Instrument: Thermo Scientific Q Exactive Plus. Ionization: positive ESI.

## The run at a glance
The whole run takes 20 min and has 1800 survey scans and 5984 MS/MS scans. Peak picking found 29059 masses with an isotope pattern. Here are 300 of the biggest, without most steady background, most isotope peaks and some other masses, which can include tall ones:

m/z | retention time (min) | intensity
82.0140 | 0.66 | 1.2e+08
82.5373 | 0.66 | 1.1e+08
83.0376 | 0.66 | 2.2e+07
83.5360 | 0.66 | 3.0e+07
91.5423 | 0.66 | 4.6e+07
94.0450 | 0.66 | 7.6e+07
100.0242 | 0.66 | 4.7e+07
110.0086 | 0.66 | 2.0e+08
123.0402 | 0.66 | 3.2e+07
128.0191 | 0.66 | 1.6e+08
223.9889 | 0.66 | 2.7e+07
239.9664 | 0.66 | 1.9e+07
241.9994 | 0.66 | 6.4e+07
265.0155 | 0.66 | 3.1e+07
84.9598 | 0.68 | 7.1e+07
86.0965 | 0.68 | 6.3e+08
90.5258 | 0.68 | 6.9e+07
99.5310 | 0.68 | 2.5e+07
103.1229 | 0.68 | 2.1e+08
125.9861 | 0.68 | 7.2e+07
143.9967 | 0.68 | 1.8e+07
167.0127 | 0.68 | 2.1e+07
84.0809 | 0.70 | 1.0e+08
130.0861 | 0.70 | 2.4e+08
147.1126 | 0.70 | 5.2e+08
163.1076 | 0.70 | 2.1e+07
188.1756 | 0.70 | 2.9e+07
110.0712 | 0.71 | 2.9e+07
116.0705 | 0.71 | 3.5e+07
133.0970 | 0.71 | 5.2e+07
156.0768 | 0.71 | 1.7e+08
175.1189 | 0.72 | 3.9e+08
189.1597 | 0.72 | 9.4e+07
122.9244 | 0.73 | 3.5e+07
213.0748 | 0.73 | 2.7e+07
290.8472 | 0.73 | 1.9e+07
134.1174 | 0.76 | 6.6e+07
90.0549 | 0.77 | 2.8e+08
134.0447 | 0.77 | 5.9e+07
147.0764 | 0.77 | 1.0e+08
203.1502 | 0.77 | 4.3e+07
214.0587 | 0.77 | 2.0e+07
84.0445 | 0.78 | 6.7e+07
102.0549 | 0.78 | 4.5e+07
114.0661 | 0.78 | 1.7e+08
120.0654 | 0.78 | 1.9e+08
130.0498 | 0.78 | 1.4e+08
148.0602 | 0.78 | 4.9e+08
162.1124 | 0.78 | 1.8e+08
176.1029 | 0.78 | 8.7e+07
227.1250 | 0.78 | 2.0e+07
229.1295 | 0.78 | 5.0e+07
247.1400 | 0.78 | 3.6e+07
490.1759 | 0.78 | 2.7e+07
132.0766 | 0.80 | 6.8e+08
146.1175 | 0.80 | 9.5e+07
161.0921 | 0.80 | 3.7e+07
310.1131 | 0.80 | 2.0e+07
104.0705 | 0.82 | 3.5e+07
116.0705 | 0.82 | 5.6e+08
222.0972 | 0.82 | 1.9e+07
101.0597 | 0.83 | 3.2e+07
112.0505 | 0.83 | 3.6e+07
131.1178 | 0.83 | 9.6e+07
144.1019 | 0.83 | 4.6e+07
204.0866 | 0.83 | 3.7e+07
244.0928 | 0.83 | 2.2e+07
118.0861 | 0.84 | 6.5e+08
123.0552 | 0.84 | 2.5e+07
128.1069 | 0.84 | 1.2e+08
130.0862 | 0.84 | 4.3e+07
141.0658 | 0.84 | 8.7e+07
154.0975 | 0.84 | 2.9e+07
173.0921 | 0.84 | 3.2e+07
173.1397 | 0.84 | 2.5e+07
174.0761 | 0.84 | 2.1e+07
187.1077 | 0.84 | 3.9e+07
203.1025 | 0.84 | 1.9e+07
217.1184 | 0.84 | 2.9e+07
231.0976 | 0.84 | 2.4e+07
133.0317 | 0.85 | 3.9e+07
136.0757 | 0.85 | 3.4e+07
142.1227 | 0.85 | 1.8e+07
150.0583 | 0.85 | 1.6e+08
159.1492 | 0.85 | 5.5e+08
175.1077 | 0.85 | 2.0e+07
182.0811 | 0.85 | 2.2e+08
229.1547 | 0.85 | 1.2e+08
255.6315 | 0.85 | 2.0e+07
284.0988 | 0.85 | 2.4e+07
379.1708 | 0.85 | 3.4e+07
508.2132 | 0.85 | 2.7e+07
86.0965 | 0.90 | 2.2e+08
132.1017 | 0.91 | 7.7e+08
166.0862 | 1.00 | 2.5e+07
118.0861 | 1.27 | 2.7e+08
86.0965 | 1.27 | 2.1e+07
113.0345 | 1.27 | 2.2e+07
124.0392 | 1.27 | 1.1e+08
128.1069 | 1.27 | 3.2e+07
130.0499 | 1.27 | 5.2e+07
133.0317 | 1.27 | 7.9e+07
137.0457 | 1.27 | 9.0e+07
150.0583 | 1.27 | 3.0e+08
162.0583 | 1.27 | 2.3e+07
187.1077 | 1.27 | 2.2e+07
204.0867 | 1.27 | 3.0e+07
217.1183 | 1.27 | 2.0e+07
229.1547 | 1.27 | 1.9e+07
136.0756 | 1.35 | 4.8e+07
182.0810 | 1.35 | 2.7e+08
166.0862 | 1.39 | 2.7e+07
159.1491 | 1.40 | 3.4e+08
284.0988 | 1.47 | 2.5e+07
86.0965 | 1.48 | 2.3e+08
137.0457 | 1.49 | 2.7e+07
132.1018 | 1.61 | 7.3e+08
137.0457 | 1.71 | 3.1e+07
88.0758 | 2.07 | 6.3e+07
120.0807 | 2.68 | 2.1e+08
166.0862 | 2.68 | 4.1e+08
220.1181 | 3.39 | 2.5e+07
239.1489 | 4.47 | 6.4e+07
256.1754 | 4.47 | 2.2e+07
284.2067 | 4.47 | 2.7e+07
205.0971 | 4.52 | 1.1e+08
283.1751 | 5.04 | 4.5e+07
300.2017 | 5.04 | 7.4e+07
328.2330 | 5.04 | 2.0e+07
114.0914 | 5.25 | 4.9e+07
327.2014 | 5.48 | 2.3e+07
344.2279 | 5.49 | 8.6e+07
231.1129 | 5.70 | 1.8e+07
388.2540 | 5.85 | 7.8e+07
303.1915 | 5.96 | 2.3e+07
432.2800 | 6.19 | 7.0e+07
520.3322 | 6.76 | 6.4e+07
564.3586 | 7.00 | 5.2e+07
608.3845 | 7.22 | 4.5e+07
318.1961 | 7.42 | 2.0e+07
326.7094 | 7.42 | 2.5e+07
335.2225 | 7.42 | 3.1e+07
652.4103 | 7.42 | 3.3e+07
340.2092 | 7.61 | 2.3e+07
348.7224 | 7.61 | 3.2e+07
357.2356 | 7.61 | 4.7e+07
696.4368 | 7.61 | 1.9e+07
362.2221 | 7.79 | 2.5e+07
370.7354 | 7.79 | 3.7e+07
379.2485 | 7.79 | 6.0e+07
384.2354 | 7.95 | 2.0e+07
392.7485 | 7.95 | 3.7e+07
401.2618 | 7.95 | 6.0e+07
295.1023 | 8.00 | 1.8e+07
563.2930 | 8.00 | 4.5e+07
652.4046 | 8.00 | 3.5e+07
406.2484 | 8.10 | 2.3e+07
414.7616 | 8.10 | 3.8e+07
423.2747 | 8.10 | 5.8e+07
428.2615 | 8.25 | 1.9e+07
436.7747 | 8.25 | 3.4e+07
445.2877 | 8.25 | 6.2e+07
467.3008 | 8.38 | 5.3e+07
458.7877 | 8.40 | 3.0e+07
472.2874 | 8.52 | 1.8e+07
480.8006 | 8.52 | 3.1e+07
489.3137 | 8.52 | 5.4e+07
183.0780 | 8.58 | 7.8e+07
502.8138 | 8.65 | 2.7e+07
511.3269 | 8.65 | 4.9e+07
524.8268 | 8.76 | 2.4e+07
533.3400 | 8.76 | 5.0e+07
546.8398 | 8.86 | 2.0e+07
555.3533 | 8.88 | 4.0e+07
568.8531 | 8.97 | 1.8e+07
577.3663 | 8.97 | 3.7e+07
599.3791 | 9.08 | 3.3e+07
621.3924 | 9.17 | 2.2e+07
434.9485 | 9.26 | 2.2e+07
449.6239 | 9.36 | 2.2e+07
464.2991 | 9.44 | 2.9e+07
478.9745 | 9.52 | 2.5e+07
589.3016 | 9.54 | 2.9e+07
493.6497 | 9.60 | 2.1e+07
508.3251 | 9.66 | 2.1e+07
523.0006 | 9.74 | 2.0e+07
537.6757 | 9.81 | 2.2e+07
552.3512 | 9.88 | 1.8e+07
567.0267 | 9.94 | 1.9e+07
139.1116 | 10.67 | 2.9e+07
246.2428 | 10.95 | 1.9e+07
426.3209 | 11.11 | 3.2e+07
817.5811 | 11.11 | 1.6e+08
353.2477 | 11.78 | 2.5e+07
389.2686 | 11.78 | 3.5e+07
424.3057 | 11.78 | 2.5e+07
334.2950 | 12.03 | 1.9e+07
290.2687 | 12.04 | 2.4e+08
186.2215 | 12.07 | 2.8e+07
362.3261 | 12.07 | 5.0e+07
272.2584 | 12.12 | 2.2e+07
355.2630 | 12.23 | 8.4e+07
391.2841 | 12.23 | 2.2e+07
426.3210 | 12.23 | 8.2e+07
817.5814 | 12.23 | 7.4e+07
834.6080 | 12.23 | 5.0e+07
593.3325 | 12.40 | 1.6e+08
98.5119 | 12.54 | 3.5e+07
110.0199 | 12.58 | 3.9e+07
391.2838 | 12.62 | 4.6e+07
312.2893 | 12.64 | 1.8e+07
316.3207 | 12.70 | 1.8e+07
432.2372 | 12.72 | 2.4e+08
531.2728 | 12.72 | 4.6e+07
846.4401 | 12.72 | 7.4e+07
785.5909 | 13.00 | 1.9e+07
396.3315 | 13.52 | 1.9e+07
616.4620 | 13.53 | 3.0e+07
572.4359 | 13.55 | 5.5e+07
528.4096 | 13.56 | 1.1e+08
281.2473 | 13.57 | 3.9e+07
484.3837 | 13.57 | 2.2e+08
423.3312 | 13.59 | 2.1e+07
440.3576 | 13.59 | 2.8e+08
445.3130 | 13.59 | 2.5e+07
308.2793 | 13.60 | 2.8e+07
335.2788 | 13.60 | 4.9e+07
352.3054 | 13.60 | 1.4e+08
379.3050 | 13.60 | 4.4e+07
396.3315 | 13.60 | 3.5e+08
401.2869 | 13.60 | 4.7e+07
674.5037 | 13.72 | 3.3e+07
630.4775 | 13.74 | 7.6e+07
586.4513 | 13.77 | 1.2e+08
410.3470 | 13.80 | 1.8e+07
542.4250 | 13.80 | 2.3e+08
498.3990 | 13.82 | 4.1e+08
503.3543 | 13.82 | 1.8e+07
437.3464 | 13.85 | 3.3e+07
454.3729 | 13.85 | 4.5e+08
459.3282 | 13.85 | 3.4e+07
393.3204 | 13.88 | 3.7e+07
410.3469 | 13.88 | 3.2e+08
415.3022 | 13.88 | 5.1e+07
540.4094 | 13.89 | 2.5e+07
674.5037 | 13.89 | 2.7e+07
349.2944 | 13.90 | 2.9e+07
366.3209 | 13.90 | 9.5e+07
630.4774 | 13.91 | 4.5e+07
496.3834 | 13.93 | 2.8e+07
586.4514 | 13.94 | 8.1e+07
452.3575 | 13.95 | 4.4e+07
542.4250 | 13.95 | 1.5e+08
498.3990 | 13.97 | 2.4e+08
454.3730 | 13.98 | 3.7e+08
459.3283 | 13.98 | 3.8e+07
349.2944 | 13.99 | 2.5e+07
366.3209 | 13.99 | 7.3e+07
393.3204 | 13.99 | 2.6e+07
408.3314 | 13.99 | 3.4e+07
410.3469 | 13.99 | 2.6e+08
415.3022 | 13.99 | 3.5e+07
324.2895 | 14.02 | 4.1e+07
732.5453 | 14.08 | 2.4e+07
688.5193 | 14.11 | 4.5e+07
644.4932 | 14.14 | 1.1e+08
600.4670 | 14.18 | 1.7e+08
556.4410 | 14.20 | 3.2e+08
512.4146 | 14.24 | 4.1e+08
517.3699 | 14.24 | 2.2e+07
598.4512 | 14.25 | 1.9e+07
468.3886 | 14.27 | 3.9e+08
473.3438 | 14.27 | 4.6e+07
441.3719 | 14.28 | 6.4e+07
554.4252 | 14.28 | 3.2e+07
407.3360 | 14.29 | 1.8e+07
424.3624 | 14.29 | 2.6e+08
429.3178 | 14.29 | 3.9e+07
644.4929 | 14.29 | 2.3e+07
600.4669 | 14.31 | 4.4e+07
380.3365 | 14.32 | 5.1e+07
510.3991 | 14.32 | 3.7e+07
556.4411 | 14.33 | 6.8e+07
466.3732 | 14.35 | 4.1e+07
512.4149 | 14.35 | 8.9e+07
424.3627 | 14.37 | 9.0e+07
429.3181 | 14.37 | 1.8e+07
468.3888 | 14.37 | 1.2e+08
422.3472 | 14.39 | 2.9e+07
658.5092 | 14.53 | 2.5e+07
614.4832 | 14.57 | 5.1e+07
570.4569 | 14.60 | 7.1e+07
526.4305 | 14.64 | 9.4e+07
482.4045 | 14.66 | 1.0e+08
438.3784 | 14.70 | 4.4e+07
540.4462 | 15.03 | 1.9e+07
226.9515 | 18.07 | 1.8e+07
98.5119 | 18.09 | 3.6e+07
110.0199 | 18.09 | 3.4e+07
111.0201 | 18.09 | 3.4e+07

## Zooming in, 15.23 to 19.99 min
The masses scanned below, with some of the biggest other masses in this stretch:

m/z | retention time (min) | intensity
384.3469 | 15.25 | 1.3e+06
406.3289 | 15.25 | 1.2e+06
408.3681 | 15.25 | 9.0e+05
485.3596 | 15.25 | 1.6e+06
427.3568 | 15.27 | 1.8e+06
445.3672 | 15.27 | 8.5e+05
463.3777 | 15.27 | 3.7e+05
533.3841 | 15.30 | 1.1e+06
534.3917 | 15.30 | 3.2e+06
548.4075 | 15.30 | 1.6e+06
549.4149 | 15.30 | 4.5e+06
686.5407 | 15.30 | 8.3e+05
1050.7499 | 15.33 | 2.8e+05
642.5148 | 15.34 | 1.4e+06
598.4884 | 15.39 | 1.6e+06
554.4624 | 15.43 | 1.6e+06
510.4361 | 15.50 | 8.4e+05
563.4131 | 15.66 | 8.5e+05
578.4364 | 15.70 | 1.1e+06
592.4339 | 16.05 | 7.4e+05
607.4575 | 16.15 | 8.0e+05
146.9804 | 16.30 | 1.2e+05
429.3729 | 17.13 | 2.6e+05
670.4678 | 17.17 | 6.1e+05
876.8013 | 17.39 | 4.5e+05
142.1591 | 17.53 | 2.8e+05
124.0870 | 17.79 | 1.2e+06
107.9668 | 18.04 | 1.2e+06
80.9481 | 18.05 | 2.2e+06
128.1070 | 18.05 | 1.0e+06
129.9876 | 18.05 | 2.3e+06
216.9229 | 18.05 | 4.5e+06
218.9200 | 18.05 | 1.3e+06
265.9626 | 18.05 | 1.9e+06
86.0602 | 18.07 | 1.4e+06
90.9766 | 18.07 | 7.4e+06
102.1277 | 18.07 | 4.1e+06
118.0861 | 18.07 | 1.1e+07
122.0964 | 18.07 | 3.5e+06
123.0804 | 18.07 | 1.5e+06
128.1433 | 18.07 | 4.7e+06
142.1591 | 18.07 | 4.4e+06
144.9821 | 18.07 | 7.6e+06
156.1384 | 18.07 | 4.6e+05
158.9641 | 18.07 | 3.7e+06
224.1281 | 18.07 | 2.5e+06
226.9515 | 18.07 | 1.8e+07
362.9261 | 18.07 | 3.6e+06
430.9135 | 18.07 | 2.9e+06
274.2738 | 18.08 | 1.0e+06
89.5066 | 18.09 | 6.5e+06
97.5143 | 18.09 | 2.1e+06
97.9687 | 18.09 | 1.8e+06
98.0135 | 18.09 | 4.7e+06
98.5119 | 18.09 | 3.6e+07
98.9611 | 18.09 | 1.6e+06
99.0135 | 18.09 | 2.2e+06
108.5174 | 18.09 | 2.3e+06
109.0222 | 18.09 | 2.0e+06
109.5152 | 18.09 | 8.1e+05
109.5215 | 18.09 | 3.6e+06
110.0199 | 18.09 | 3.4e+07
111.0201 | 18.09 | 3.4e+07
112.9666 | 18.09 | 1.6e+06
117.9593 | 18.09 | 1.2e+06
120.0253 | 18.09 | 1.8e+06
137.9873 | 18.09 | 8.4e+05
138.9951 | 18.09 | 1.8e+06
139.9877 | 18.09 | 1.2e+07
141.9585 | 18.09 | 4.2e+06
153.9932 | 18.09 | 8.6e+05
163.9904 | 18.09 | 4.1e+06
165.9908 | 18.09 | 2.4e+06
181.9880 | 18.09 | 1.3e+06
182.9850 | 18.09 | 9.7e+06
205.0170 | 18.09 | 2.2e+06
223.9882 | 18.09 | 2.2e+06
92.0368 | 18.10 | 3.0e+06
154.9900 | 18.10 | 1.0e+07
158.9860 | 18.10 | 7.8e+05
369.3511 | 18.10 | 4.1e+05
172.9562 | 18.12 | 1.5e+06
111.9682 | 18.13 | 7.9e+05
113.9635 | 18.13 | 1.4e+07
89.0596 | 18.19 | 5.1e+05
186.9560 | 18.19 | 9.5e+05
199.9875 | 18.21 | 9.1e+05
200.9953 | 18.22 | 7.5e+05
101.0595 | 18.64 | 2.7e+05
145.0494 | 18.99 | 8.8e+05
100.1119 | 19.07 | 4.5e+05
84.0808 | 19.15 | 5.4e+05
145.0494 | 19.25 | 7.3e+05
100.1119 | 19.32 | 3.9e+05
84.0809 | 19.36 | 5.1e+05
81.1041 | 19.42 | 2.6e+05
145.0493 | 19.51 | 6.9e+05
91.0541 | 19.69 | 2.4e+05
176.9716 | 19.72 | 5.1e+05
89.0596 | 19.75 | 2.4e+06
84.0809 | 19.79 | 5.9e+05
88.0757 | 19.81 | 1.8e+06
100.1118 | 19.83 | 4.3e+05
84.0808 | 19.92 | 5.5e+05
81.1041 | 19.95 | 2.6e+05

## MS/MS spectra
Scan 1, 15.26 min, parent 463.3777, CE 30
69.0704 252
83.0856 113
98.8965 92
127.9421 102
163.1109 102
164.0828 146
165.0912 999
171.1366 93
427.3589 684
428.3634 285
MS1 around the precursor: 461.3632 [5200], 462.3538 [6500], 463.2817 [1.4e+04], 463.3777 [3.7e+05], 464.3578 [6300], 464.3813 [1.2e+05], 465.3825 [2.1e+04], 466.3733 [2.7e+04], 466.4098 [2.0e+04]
Likely formula C29H50O4 ([M+H]+, ion C29H51O4+). Estimated probability 0.94.
Peak assignments:
  69.0704 C5H9+
  83.0856 C6H11+
  163.1109 C11H15O+
  164.0828 C10H12O2+•
  165.0912 C10H13O2+
  427.3589 C29H47O2+
Candidates for C29H50O4 [M+H]+, with the chance of each:
  Cc1c(C)c2c(c(C)c1O)CCC(C)(CCCC(C)CCCC(C)(O)CCCC(C)(C)O)O2, p=45%
  Cc1c(C)c2c(c(C)c1O)CCC(C)(CCCC(C)CC(O)CC(C)CCCC(C)(C)O)O2, p=7%
  CC1=C(C)C(=O)C(CCC(C)(O)CCCC(C)CCCC(C)CCCC(C)CO)=C(C)C1=O, p=4%
  none of these, p=44%

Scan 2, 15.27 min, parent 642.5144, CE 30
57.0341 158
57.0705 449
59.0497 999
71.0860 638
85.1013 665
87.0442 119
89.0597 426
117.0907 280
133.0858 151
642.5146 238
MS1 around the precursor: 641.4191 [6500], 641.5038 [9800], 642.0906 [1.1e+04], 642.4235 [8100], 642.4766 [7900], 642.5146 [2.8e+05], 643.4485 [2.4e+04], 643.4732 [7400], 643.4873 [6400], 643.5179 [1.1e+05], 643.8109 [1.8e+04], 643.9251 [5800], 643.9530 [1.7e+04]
Likely formula C33H68O10 ([M+NH4]+, ion C33H72NO10+). Estimated probability 0.97. Class: Organooxygen compounds.
Peak assignments:
  57.0341 C3H5O+
  57.0705 C4H9+
  59.0497 C3H7O+
  71.0860 C5H11+
  85.1013 C6H13+
  87.0442 C4H7O2+
  89.0597 C4H9O2+
  117.0907 C6H13O2+
  642.5146 precursor
Candidates for C33H68O10 [M+NH4]+, with the chance of each:
  CCCCCCCCCCOCC(C)OCC(C)OCC(C)OCC(C)OCC(C)OCCOCCOCCOCCO (in silico), p=21%
  none of these, p=79%

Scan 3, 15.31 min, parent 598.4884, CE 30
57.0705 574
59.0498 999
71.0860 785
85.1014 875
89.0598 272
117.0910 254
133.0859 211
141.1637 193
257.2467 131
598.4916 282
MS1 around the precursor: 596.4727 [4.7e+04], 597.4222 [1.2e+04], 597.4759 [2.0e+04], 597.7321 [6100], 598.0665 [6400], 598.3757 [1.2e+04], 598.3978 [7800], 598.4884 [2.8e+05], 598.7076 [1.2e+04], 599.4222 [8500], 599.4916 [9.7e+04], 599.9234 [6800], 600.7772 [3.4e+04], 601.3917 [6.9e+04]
Likely formula C31H64O9 ([M+NH4]+, ion C31H68NO9+). Estimated probability 0.91.
Peak assignments:
  57.0705 C4H9+
  59.0498 C3H7O+
  71.0860 C5H11+
  85.1014 C6H13+
  117.0910 C6H13O2+
  141.1637 C10H21+
  257.2467 C16H33O2+
  598.4916 precursor
Candidates for C31H64O9 [M+NH4]+, with the chance of each:
  CCCCCCCCCCOCC(C)OCC(C)OCC(C)OCC(C)OCC(C)OCCOCCOCCO (in silico), p=13%
  none of these, p=87%

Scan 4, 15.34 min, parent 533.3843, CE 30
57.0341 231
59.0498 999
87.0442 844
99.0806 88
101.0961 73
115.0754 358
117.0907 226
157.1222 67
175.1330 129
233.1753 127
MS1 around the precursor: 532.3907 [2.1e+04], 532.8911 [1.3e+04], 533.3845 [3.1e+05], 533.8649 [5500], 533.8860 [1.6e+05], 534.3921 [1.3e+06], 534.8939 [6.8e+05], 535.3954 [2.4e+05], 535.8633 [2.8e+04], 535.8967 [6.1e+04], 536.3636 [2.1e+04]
Fragments with one fitting formula: 157.1222 C9H17O2+, 115.0754 C6H11O2+, 101.0961 C6H13O+, 99.0806 C6H11O+, 87.0442 C4H7O2+, 59.0498 C3H7O+, 57.0341 C3H5O+.

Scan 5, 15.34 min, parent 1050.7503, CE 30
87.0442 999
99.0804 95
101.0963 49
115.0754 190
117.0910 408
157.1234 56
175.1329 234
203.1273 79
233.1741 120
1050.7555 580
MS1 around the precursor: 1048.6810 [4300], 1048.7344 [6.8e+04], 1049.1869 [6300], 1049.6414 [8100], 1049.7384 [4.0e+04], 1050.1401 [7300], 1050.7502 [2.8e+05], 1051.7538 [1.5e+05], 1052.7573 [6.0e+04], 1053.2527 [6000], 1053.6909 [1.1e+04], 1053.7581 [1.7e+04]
Fragments with one fitting formula: 117.0910 C6H13O2+, 115.0754 C6H11O2+, 99.0804 C6H11O+, 87.0442 C4H7O2+.

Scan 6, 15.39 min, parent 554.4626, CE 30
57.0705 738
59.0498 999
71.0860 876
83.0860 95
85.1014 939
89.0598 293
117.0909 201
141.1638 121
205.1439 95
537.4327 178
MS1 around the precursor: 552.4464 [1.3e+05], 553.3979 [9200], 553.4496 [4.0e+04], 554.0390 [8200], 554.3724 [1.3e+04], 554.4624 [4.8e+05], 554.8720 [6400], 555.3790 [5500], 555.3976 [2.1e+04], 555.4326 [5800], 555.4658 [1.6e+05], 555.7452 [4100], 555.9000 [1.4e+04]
Likely formula C29H60O8 ([M+NH4]+, ion C29H64NO8+). Estimated probability 0.98.
Peak assignments:
  57.0705 C4H9+
  59.0498 C3H7O+
  71.0860 C5H11+
  83.0860 C6H11+
  85.1014 C6H13+
  117.0909 C6H13O2+
  141.1638 C10H21+
  205.1439 C10H21O4+
Candidates for C29H60O8 [M+NH4]+, with the chance of each:
  CCCCCCCCCCOCC(C)OCC(C)OCC(C)OCC(C)OCC(C)OCCOCCO (in silico), p=22%
  none of these, p=78%

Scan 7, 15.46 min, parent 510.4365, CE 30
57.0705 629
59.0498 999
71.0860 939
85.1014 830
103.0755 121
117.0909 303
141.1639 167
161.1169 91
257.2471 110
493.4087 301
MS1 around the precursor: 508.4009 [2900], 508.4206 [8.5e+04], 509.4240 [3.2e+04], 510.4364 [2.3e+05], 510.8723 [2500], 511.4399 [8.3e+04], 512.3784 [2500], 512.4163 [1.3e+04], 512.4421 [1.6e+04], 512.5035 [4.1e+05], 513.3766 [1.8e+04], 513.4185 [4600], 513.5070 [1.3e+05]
Likely formula C27H56O7 ([M+NH4]+, ion C27H60NO7+). Estimated probability 0.98.
Peak assignments:
  57.0705 C4H9+
  59.0498 C3H7O+
  71.0860 C5H11+
  85.1014 C6H13+
  103.0755 C5H11O2+
  117.0909 C6H13O2+
  141.1639 C10H21+
  161.1169 C8H17O3+
  257.2471 C16H33O2+
  493.4087 C27H57O7+

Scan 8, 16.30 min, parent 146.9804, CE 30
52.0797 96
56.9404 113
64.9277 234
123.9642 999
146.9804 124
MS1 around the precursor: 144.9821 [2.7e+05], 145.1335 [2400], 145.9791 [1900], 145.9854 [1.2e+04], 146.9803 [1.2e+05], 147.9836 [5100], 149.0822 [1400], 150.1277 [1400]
Likely inorganic or metal-containing ion. Estimated probability 0.65.

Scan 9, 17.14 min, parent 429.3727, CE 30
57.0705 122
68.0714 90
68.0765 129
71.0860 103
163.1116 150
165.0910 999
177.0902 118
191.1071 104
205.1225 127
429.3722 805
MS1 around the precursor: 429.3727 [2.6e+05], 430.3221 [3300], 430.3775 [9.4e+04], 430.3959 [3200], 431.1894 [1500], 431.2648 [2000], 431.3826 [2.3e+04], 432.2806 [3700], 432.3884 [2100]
The ion is C29H49O2+. Estimated probability 0.99.
Peak assignments:
  57.0705 C4H9+
  71.0860 C5H11+
  163.1116 C11H15O+
  165.0910 C10H13O2+
  177.0902 C11H13O2+
  191.1071 C12H15O2+
  205.1225 C13H17O2+
  429.3722 precursor
Candidates, with the chance of each:
  Cc1c(C)c2c(c(C)c1O)C=CC(C)(CCCC(C)CCCC(C)CCCC(C)C)O2 as [M+H]+, p=12%
  Tocopherylquinone, CC1=C(C)C(=O)C(CCC(C)(O)CCCC(C)CCCC(C)CCCC(C)C)=C(C)C1=O as [M+H-H2O]+, p=9%
  Cc1c(C)c2c(c(C)c1O)CCC(C)(CCCC(C)CCCC(C)CCCC(C)(C)O)O2 as [M+H-H2O]+, p=4%
  13-hydroxy-alpha-tocopherol, Cc1c(C)c2c(c(C)c1O)CCC(C)(CCCC(C)CCCC(C)CCCC(C)CO)O2 as [M+H-H2O]+, p=3%
  none of these, p=72%

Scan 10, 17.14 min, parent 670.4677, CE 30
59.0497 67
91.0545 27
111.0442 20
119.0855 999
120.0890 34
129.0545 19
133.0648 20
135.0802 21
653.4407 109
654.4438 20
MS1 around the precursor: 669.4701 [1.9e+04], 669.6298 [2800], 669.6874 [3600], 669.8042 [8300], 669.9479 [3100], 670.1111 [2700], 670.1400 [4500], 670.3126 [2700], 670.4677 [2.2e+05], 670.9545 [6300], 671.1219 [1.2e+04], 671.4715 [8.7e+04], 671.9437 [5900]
Best ion formula, uncertain: C40H64NO7+. Estimated probability 0.77.
Peak assignments:
  59.0497 C3H7O+
  119.0855 C9H11+
  653.4407 C40H61O7+

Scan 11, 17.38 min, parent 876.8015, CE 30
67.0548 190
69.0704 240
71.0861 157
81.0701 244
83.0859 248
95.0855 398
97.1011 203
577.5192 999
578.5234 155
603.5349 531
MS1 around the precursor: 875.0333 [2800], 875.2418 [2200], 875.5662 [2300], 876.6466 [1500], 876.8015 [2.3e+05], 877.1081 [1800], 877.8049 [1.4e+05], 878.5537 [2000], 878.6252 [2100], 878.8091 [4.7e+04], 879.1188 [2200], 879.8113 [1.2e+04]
[M+NH4]+ of TG 52:2, C55H102O6 (rule-based lipid annotation).
Peak assignments:
  67.0548 C5H7+
  69.0704 C5H9+
  71.0861 C5H11+
  81.0701 C6H9+
  83.0859 C6H11+
  95.0855 C7H11+
  97.1011 C7H13+
  577.5192 C37H69O4+
  603.5349 C39H71O4+

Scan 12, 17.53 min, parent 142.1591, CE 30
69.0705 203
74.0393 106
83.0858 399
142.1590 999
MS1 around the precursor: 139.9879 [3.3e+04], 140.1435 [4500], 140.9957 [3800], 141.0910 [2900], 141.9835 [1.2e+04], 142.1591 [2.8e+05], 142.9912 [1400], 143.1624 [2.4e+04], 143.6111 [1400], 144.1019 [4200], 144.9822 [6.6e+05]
The ion is C9H20N+. Estimated probability 0.99.
Peak assignments:
  69.0705 C5H9+
  83.0858 C6H11+
  142.1590 precursor

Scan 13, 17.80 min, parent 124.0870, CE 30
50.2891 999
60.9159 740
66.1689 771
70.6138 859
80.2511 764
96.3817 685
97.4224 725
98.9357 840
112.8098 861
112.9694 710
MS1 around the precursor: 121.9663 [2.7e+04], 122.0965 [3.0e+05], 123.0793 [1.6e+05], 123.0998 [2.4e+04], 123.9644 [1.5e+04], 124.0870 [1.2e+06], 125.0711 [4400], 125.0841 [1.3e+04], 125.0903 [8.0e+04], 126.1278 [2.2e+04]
Best ion formula, uncertain: C6H10N3+. Much of the strong signal is not assigned to this ion.

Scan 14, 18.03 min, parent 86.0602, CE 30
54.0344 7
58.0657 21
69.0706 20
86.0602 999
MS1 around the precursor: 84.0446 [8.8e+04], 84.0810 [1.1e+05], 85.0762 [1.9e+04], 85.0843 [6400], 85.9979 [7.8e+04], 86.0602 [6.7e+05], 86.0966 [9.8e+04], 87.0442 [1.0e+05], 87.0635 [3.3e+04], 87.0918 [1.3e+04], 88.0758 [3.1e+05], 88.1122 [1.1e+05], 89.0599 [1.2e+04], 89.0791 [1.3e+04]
The ion is C4H8NO+. Estimated probability 0.92.
Peak assignments:
  54.0344 C3H4N+
  58.0657 C3H8N+
  86.0602 precursor
Candidates for C4H7NO [M+H]+, with the chance of each:
  1,3-dimethylaziridin-2-one, CC1C(=O)N1C, p=24%
  3-ethylaziridin-2-one, CCC1NC1=O, p=6%
  3,3-dimethylaziridin-2-one, CC1(C)NC1=O, p=4%
  none of these, p=66%

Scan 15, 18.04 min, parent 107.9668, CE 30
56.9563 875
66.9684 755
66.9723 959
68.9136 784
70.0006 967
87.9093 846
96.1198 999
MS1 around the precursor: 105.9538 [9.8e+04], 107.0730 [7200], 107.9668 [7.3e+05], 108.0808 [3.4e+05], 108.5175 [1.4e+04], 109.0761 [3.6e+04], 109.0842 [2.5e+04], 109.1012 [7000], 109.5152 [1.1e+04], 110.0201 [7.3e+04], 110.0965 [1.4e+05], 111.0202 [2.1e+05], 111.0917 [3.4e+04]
Likely inorganic or metal-containing ion. Estimated probability 0.65.

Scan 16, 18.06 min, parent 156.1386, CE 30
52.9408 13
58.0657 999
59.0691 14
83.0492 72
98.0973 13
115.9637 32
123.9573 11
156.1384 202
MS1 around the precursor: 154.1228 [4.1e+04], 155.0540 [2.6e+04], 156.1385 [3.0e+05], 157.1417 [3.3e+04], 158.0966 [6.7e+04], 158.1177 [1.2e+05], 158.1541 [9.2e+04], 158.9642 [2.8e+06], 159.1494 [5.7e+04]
C9H17NO, seen as [M+H]+; assigned to Triacetonamine, CC1(C)CC(=O)CC(C)(C)N1. Estimated probability 0.92.
Peak assignments:
  58.0657 C3H8N+
  83.0492 C5H7O+
  156.1384 precursor
Candidates for C9H17NO [M+H]+, with the chance of each:
  Triacetonamine, CC1(C)CC(=O)CC(C)(C)N1, p=92%
  none of these, p=8%

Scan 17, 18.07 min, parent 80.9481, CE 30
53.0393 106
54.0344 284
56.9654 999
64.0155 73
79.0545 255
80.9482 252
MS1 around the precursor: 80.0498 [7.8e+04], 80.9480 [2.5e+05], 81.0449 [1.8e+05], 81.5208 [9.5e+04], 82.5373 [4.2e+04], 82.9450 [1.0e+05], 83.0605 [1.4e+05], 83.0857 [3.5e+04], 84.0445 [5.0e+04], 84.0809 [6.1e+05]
Unassigned. The spectrum may be mixed.

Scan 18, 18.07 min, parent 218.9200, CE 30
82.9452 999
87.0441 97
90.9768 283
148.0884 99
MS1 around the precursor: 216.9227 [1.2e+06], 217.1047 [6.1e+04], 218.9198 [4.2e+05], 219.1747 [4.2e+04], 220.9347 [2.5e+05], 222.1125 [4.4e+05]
Likely inorganic or metal-containing ion. Estimated probability 0.65.

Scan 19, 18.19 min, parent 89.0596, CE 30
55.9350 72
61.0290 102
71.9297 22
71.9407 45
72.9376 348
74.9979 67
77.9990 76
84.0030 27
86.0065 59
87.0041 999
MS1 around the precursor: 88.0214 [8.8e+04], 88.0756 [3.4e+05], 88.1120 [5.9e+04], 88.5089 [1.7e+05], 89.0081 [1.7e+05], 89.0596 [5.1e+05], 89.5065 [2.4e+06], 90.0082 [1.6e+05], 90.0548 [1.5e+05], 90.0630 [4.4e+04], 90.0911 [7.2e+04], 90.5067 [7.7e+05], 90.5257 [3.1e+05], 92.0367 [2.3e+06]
Likely formula C4H8O2 ([M+H]+, ion C4H9O2+). Much of the strong signal is not assigned to this ion. The spectrum may be mixed.

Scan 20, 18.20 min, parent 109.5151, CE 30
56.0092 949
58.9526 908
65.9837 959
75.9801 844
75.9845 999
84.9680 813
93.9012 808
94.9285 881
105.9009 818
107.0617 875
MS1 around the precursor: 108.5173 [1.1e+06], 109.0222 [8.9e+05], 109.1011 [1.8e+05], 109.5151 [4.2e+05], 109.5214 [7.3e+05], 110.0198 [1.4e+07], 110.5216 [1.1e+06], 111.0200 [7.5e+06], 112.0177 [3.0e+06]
Likely inorganic or metal-containing ion. Estimated probability 0.65. The spectrum may be mixed.

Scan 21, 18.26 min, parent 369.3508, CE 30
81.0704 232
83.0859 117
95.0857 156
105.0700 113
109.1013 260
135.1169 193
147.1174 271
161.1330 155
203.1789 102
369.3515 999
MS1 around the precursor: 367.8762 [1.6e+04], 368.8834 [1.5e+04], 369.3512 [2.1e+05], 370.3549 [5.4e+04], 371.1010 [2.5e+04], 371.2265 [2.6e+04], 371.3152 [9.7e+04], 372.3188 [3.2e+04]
The ion is C27H45+. Estimated probability 1.00.
Peak assignments:
  81.0704 C6H9+
  83.0859 C6H11+
  95.0857 C7H11+
  105.0700 C8H9+
  109.1013 C8H13+
  135.1169 C10H15+
  147.1174 C11H15+
  161.1330 C12H17+
  203.1789 C15H23+
  369.3515 precursor

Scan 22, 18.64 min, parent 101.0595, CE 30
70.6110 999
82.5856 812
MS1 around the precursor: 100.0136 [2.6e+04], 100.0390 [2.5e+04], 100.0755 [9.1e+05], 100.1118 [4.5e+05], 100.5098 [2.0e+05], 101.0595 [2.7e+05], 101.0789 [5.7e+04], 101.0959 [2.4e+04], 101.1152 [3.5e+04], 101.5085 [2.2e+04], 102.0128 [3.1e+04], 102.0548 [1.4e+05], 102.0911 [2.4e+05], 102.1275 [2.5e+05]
Best ion formula, uncertain: C5H9O2+. Possibly formed in the source. Much of the strong signal is not assigned to this ion. The spectrum may be mixed.

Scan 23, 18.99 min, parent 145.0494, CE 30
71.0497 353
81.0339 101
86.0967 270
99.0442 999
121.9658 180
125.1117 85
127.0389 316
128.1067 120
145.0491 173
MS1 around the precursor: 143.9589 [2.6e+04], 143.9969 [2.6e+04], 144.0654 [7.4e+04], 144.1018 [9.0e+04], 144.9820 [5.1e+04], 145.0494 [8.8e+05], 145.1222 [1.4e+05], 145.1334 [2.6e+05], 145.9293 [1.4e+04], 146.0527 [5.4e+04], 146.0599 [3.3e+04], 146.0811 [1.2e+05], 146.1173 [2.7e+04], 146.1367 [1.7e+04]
Formula only (level 4): C6H8O4, [M+H]+.
Peak assignments:
  71.0497 C4H7O+
  81.0339 C5H5O+
  99.0442 C5H7O2+
  127.0389 C6H7O3+
  145.0491 precursor

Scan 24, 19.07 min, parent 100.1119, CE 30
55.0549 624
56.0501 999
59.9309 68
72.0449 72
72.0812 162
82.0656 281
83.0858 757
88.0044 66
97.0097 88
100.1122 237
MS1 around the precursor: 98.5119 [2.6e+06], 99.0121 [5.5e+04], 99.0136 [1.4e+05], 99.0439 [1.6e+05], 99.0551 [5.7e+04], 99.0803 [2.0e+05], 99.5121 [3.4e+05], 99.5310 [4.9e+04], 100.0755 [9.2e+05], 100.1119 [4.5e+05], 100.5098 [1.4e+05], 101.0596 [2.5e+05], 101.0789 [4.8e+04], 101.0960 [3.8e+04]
Likely formula C6H13N ([M+H]+, ion C6H14N+). Estimated probability 0.98.
Peak assignments:
  55.0549 C4H7+
  56.0501 C3H6N+
  72.0812 C4H10N+
  83.0858 C6H11+
  100.1122 precursor
Candidates for C6H13N [M+H]+, with the chance of each:
  Cyclohexylamine, NC1CCCCC1, p=29%
  none of these, p=71%

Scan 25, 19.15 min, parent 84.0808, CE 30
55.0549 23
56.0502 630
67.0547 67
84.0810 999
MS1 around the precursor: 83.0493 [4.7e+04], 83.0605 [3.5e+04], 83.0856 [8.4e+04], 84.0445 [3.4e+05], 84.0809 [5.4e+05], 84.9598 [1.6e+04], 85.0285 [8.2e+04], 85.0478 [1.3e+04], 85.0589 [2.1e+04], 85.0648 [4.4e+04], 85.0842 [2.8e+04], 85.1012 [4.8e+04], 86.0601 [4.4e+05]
The ion is C5H10N+. Estimated probability 1.00.
Peak assignments:
  56.0502 C3H6N+
  67.0547 C5H7+
  84.0810 precursor
Candidates, with the chance of each:
  Prolinol, OCC1CCCN1 as [M+H-H2O]+, p=14%
  piperidin-3-ol, OC1CCCNC1 as [M+H-H2O]+, p=10%
  Tetrahydropyridine, C1=CNCCC1 as [M+H]+, p=5%
  none of these, p=71%

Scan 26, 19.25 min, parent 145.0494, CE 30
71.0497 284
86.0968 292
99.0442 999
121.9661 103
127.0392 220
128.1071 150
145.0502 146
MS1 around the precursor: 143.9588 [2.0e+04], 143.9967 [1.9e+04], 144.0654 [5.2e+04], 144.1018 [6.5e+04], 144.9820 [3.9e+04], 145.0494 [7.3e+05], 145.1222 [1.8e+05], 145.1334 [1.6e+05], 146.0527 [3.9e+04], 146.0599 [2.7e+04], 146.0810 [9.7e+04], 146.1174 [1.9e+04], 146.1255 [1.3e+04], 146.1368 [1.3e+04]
Best formula C6H8O4 as [M+H]+; not identified further.
Peak assignments:
  71.0497 C4H7O+
  99.0442 C5H7O2+
  127.0392 C6H7O3+
  145.0502 precursor

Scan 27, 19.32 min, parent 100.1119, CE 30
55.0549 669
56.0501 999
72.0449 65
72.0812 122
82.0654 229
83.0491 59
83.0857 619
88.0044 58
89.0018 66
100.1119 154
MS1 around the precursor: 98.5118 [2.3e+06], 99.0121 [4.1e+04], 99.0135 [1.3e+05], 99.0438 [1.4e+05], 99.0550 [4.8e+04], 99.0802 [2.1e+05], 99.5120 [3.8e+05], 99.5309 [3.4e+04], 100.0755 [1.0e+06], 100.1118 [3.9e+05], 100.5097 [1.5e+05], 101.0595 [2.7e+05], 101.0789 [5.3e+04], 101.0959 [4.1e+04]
Likely formula C6H13N ([M+H]+, ion C6H14N+). Estimated probability 0.98.
Peak assignments:
  55.0549 C4H7+
  56.0501 C3H6N+
  72.0812 C4H10N+
  83.0857 C6H11+
  100.1119 precursor
Candidates for C6H13N [M+H]+, with the chance of each:
  Cyclohexylamine, NC1CCCCC1, p=29%
  none of these, p=71%

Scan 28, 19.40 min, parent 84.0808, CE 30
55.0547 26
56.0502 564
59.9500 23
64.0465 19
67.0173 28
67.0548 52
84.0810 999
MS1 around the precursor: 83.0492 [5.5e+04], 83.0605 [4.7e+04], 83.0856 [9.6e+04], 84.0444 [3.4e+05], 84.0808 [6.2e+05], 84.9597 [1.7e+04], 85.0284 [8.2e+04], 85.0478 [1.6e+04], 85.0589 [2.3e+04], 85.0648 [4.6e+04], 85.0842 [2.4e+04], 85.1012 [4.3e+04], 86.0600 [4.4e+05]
The ion is C5H10N+. Estimated probability 1.00.
Peak assignments:
  55.0547 C4H7+
  56.0502 C3H6N+
  67.0548 C5H7+
  84.0810 precursor

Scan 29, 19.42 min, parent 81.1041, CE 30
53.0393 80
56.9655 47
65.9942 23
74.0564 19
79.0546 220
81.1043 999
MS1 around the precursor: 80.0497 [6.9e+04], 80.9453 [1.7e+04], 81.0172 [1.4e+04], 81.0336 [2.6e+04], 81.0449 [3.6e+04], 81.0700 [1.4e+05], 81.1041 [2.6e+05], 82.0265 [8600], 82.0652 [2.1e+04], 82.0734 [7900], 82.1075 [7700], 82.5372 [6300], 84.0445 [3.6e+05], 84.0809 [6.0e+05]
No annotation.

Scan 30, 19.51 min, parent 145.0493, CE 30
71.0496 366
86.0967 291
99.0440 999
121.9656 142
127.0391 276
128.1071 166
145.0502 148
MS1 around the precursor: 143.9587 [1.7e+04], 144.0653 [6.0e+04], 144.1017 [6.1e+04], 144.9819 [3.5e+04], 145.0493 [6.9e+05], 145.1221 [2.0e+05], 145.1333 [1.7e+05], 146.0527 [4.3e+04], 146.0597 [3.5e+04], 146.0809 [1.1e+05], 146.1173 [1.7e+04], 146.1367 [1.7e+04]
Formula C6H8O4 ([M+H]+), rings plus double bonds: 3. No structure assigned.
Peak assignments:
  71.0496 C4H7O+
  99.0440 C5H7O2+
  127.0391 C6H7O3+
  145.0502 precursor

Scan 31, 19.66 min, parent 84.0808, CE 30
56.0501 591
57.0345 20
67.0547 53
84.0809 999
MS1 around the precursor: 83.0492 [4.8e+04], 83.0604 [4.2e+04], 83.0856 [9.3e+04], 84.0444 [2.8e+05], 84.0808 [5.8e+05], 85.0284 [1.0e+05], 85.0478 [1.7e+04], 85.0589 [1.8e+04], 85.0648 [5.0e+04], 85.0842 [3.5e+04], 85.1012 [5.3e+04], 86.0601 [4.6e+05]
The ion is C5H10N+. Estimated probability 1.00.
Peak assignments:
  56.0501 C3H6N+
  67.0547 C5H7+
  84.0809 precursor

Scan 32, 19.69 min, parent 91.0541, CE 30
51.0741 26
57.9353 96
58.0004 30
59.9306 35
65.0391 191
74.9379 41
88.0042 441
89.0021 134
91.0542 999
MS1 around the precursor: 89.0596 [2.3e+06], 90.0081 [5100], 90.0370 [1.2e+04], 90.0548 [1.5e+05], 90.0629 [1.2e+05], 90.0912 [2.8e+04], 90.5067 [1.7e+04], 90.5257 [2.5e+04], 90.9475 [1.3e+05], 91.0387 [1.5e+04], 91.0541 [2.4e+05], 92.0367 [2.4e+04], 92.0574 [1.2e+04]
Best ion formula, uncertain: C7H7+.

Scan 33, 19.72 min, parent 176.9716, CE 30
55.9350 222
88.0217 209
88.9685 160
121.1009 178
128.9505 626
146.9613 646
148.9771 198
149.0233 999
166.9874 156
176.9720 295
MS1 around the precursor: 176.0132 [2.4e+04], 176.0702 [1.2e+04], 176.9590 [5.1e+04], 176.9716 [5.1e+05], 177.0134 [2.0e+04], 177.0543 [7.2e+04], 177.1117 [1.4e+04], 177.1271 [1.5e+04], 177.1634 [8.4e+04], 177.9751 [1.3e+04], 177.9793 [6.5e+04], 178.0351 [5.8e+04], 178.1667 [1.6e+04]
Likely inorganic or metal-containing ion. Estimated probability 0.80.

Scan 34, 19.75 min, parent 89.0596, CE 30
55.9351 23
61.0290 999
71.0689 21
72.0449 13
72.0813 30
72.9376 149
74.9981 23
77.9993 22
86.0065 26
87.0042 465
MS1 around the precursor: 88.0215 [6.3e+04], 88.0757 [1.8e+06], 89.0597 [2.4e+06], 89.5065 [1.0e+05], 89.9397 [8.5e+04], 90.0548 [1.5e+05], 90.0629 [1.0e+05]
Likely formula C4H8O2 ([M+H]+, ion C4H9O2+). Estimated probability 0.91.
Peak assignments:
  61.0290 C2H5O2+
Candidates for C4H8O2 [M+H]+, with the chance of each:
  Ethyl acetate, CCOC(C)=O, p=16%
  1,4-Dioxane, C1COCCO1, p=5%
  none of these, p=79%

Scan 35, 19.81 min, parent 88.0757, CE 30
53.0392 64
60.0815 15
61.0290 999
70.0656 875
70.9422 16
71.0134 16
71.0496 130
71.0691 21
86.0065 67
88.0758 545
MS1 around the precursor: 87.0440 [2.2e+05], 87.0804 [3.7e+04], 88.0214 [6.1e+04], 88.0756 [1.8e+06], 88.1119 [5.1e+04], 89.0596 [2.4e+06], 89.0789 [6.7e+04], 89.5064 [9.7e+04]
Likely formula C4H9NO ([M+H]+, ion C4H10NO+). Estimated probability 0.80.
Peak assignments:
  53.0392 C4H5+
  70.0656 C4H8N+
  71.0496 C4H7O+
  88.0758 precursor
Candidates for C4H9NO [M+H]+, with the chance of each:
  1-ethylaziridin-2-ol, CCN1CC1O, p=3%
  1-(ethylamino)ethenol, C=C(O)NCC, p=3%
  2-methylazetidin-2-ol, CC1(O)CCN1, p=3%
  2-aminobut-3-en-2-ol, C=CC(C)(N)O, p=3%
  none of these, p=88%

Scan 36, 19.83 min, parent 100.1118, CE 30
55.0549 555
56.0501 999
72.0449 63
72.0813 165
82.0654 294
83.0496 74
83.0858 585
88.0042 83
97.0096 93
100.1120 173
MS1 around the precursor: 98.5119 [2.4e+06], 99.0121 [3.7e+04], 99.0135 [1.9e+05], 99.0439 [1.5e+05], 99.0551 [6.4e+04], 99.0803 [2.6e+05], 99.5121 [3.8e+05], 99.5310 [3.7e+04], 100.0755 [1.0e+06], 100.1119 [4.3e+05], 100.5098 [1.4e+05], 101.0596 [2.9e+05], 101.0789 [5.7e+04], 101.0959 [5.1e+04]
Likely formula C6H13N ([M+H]+, ion C6H14N+). Estimated probability 0.98.
Peak assignments:
  55.0549 C4H7+
  56.0501 C3H6N+
  72.0813 C4H10N+
  83.0858 C6H11+
  100.1120 precursor
Candidates for C6H13N [M+H]+, with the chance of each:
  Cyclohexylamine, NC1CCCCC1, p=29%
  none of these, p=71%

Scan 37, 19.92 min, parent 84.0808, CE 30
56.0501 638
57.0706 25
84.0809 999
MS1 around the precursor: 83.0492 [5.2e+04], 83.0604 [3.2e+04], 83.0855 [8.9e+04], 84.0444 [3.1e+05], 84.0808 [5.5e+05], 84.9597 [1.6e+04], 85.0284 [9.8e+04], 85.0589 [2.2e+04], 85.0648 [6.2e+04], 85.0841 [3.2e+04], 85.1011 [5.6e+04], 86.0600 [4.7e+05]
The ion is C5H10N+. Estimated probability 1.00.
Peak assignments:
  56.0501 C3H6N+
  84.0809 precursor
Candidates, with the chance of each:
  Pentanenitrile, CCCCC#N as [M+H]+, p=11%
  piperidin-2-ol, OC1CCCCN1 as [M+H-H2O]+, p=3%
  piperidin-4-ol, OC1CCNCC1 as [M+H-H2O]+, p=3%
  Prolinol, OCC1CCCN1 as [M+H-H2O]+, p=3%
  Pentanamide, CCCCC(N)=O as [M+H-H2O]+, p=3%
  none of these, p=77%

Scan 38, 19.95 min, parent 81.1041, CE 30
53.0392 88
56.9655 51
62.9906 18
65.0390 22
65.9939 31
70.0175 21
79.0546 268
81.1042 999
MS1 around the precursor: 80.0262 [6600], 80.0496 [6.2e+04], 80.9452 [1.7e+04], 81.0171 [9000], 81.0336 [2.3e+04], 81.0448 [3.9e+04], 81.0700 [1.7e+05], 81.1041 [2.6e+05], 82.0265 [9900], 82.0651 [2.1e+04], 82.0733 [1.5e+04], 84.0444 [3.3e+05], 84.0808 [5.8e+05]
No confident match or formula. The spectrum may be mixed.

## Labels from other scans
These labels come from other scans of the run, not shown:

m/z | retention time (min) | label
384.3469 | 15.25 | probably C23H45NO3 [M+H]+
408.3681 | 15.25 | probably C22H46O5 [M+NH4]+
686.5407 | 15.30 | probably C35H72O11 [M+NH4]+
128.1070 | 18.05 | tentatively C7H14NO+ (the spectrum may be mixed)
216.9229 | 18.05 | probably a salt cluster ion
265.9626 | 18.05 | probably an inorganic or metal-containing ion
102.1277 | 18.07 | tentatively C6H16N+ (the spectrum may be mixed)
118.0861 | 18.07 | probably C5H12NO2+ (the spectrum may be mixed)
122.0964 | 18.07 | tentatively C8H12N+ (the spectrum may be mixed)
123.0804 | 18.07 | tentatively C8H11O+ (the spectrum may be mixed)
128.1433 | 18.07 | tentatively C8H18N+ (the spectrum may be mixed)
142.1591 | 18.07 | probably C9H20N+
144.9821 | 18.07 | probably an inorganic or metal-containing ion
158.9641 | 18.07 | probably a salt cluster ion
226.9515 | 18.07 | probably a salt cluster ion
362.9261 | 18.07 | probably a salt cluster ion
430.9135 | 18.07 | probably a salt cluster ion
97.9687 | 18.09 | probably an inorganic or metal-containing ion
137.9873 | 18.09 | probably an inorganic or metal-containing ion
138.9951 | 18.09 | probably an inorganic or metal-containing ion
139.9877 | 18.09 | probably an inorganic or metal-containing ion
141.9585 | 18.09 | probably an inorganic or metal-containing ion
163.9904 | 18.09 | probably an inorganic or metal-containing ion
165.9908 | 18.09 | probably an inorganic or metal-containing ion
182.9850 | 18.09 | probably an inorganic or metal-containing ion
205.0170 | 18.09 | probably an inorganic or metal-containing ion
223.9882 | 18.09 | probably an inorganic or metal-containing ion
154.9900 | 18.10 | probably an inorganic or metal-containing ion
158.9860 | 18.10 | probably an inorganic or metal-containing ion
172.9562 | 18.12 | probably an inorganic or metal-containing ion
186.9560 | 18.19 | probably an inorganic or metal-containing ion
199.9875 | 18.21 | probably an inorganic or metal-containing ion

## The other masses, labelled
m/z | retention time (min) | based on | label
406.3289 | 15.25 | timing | probably [M+Na]+ of the molecule that gives 384.3469 (C23H45NO3)
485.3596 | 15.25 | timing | probably [M+Na]+ of the molecule that gives 463.3777 (C29H50O4)
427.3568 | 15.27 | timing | probably [M+H-2H2O]+ of the molecule that gives 463.3777 (C29H50O4)
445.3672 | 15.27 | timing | probably [M+H-H2O]+ of the molecule that gives 463.3777 (C29H50O4)
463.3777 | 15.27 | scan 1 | probably C29H50O4 [M+H]+
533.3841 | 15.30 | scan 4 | no label
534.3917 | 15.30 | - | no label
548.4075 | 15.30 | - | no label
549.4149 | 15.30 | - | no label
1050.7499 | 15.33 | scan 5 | no label
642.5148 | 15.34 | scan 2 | probably C33H68O10 [M+NH4]+
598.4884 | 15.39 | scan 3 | probably C31H64O9 [M+NH4]+
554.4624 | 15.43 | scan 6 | probably C29H60O8 [M+NH4]+
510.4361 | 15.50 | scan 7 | probably C27H56O7 [M+NH4]+
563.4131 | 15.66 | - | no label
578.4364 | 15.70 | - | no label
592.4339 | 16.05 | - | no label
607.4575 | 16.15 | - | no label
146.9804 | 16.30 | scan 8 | probably an inorganic or metal-containing ion
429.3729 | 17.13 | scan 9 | C29H49O2+
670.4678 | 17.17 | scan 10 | tentatively C40H64NO7+
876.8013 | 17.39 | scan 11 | TG 52:2, C55H102O6 [M+NH4]+
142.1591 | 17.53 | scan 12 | C9H20N+
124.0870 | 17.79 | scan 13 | tentatively C6H10N3+ (the spectrum may be mixed)
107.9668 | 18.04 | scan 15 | probably an inorganic or metal-containing ion
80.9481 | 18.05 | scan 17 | no label
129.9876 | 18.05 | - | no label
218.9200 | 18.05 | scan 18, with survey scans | probably an isotope peak of 216.9229
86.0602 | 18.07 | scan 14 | C4H8NO+
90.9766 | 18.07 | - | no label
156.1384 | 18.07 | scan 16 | Triacetonamine, C9H17NO [M+H]+, usually a lab contaminant
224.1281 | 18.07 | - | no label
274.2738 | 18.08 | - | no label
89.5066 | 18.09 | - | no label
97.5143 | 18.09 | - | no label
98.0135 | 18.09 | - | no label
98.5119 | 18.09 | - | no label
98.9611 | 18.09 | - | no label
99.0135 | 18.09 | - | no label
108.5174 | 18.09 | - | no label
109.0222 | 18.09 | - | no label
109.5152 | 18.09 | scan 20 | probably an inorganic or metal-containing ion
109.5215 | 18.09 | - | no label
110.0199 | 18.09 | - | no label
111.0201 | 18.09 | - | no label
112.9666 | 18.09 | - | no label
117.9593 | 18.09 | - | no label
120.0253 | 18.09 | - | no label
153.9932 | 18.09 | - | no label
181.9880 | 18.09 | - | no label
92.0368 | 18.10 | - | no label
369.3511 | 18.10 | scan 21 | C27H45+
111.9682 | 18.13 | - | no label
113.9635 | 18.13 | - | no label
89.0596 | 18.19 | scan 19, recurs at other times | probably C4H8O2 [M+H]+ (the spectrum may be mixed) (perhaps background, or a peak's tail)
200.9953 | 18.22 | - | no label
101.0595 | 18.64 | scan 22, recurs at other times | tentatively C5H9O2+ (the spectrum may be mixed) (perhaps background, or a peak's tail)
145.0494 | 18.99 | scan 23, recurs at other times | probably C6H8O4 [M+H]+ (perhaps background, or a peak's tail)
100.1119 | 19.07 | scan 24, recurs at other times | probably C6H13N [M+H]+ (perhaps background, or a peak's tail)
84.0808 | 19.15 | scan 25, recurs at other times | C5H10N+ (perhaps background, or a peak's tail)
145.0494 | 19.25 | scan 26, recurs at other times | probably C6H8O4 [M+H]+ (perhaps background, or a peak's tail)
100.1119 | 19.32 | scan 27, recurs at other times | probably C6H13N [M+H]+ (perhaps background, or a peak's tail)
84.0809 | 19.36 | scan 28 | C5H10N+
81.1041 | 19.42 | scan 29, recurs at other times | no label (perhaps background, or a peak's tail)
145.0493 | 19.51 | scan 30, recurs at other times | probably C6H8O4 [M+H]+ (perhaps background, or a peak's tail)
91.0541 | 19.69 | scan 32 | tentatively C7H7+
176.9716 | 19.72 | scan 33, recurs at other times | probably an inorganic or metal-containing ion (perhaps background, or a peak's tail)
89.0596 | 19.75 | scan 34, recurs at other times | probably C4H8O2 [M+H]+ (perhaps background, or a peak's tail)
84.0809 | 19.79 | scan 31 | C5H10N+
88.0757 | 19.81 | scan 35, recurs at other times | probably C4H9NO [M+H]+ (perhaps background, or a peak's tail)
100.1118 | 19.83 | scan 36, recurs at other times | probably C6H13N [M+H]+ (perhaps background, or a peak's tail)
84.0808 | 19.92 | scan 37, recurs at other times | C5H10N+ (perhaps background, or a peak's tail)
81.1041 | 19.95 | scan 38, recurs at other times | no label (perhaps background, or a peak's tail)

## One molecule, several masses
- At 15.25 min, 2 masses probably come from one molecule, C23H45NO3: 384.3469 [M+H]+ and 406.3289 [M+Na]+.
- At 15.27 min, 4 masses probably come from one molecule, C29H50O4: 463.3777 [M+H]+, 485.3596 [M+Na]+, 445.3672 [M+H-H2O]+ and 427.3568 [M+H-2H2O]+.